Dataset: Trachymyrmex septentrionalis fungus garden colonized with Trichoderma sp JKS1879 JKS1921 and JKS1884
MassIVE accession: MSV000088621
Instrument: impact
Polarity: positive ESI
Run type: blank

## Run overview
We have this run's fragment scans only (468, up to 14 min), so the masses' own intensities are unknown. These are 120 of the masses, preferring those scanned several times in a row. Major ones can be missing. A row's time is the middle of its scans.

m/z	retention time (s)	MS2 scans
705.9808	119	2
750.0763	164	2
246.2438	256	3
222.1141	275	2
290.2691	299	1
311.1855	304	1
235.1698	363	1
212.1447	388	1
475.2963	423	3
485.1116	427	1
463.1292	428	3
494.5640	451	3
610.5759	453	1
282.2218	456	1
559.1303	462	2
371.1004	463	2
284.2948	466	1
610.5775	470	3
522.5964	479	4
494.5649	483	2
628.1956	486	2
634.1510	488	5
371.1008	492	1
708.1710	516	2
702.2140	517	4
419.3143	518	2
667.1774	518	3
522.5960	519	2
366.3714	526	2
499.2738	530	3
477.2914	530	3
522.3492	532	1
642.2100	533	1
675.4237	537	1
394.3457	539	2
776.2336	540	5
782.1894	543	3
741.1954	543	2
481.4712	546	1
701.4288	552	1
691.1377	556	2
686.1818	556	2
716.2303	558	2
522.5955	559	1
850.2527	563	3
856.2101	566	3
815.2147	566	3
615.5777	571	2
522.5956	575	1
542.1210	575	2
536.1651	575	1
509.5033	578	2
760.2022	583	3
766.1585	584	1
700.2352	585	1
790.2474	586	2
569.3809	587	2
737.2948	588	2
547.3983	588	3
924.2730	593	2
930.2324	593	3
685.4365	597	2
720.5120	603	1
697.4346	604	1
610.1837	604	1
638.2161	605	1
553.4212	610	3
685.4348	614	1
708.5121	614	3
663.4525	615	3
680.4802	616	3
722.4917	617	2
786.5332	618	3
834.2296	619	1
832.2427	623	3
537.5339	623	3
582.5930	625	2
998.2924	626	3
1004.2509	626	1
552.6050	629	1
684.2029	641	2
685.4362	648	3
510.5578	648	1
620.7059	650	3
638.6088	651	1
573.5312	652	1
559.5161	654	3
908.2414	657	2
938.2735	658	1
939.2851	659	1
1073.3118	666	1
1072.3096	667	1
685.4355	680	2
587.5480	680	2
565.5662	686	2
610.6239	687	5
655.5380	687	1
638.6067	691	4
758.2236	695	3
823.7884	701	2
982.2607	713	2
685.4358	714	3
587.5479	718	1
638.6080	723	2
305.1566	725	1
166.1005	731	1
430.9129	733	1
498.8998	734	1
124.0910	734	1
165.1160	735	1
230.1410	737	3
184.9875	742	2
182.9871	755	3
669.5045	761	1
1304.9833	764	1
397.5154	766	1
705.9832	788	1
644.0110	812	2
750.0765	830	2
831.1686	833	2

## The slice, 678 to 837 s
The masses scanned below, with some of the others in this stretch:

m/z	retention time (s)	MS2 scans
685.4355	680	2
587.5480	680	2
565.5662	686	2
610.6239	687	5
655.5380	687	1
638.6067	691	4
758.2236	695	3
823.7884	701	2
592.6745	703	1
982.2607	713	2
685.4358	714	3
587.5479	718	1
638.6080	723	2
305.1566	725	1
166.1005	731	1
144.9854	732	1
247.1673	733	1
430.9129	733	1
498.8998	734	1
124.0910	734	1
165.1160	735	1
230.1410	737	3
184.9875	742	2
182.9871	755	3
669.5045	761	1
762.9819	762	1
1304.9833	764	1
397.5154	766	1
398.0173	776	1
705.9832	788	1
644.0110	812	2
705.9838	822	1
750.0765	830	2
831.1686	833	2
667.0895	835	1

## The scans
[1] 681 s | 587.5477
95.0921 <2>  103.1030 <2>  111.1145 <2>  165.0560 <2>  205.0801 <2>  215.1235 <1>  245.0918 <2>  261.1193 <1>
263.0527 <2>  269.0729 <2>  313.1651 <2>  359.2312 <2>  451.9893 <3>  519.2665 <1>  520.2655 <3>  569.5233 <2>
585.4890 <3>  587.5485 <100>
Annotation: Composition C36H72N2NaO2+; not identified further. Another ion of the same compound would help confirm this.

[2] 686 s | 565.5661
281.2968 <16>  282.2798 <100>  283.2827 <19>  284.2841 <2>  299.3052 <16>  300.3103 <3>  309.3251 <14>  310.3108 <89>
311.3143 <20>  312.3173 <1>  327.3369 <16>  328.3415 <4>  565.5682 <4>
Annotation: Likely N-[2-(hexadecanoylamino)ethyl]octadecanamide, CCCCCCCCCCCCCCCCCC(=O)NCCNC(=O)CCCCCCCCCCCCCCC or a close isomer (C36H72N2O2, [M+H]+). Class: Fatty Acyls.
Annotated peaks:
  565.5682 precursor
  327.3369 C20H43N2O+
  310.3108 C20H40NO+
  299.3052 C18H39N2O+
  282.2798 C18H36NO+
  281.2968 C18H37N2+

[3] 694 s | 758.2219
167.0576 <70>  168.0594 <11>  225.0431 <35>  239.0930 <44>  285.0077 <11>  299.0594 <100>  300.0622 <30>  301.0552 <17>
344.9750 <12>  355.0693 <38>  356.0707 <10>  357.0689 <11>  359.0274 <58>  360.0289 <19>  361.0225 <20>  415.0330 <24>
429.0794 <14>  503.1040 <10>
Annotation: Likely siloxane background ion.

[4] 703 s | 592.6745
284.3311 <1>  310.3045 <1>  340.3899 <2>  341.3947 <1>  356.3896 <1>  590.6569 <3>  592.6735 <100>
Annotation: Composition C41H86N+; not identified further. A better scan would help confirm this.

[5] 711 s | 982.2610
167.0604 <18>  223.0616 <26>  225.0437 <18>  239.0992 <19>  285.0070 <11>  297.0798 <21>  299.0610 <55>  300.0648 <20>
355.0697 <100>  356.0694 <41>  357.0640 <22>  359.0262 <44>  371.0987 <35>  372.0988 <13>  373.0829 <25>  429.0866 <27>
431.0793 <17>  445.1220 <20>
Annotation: Likely siloxane background ion.

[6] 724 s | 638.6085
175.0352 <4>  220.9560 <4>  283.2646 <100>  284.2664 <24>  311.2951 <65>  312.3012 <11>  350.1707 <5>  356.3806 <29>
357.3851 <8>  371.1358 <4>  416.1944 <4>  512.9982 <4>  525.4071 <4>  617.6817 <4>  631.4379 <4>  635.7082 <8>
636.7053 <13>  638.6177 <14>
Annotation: Candidate ion formulas, none certain: C40H80NO4+, score 0.34.

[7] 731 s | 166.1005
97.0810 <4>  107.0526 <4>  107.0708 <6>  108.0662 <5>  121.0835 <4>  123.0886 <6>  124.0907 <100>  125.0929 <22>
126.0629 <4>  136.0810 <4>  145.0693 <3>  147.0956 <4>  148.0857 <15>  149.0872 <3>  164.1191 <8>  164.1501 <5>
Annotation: Mass differences fit C2H2O to 124.0907.

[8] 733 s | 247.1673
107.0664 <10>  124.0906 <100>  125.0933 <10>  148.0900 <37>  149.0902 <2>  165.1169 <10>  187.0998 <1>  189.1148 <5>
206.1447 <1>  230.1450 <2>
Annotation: Tentative composition C12H19N6+. Another ion of the same compound would help confirm this. Much of the strong signal is not assigned to this ion.

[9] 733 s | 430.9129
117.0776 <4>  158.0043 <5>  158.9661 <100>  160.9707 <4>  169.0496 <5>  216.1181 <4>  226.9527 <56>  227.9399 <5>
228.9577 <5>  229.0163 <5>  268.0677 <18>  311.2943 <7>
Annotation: Likely salt cluster ion.

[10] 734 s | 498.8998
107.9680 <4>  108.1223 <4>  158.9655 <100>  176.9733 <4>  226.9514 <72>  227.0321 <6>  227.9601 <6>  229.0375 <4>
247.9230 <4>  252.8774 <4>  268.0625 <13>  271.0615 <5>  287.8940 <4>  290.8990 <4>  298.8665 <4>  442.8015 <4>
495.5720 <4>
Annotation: Likely salt cluster ion.

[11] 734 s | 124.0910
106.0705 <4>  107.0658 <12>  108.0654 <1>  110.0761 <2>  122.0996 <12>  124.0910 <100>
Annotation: Mass differences fit NH3 to 107.0658.

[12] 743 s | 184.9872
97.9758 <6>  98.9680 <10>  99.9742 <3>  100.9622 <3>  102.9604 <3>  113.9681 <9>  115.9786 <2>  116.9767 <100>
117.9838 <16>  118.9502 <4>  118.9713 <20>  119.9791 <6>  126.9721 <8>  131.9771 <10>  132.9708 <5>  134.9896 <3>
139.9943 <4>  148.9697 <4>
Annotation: Likely inorganic or metal-containing ion.

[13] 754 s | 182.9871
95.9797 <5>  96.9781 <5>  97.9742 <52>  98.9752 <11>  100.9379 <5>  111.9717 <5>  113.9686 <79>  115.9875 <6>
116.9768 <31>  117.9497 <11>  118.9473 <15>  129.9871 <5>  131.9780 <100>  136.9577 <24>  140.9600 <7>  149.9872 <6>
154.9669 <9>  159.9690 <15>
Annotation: Likely inorganic or metal-containing ion.

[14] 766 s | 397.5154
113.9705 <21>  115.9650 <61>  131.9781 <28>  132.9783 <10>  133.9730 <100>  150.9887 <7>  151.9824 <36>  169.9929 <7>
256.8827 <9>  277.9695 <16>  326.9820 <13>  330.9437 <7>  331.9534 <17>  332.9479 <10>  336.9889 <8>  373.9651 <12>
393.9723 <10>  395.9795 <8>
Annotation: Likely inorganic or metal-containing ion.

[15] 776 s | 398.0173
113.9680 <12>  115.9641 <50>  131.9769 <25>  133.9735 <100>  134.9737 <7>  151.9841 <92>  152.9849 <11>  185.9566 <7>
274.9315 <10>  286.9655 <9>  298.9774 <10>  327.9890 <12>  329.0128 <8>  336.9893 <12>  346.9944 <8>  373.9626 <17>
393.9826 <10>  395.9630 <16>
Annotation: Likely inorganic or metal-containing ion.

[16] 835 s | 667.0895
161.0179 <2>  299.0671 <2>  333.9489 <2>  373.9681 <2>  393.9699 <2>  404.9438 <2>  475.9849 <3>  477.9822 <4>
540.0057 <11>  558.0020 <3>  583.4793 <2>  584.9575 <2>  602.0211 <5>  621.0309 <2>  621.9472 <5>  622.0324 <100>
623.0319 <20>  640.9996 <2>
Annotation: Unknown.

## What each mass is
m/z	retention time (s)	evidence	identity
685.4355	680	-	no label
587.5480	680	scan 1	probably C36H72N2NaO2+
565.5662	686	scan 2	likely N-[2-(hexadecanoylamino)ethyl]octadecanamide or an isomer, C36H72N2O2 [M+H]+, usually a lab contaminant
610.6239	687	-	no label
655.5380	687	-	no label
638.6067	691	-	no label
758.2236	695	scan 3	probably a siloxane background ion
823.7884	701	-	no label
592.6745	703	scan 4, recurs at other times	probably C41H86N+ (perhaps background, or a peak's tail)
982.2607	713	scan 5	probably a siloxane background ion
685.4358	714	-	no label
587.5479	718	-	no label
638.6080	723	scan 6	no label
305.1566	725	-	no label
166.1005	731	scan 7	no label
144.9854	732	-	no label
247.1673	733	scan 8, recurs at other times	tentatively C12H19N6+ (the spectrum may be mixed) (perhaps background, or a peak's tail)
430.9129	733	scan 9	probably a salt cluster ion
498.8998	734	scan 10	probably a salt cluster ion
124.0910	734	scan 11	no label
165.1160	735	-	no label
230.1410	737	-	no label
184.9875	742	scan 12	probably an inorganic or metal-containing ion
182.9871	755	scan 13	probably an inorganic or metal-containing ion
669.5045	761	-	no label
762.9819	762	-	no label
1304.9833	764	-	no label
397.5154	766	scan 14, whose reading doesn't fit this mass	no label
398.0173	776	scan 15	probably an inorganic or metal-containing ion
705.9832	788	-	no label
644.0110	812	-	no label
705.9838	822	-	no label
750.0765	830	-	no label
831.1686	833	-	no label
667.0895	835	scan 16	no label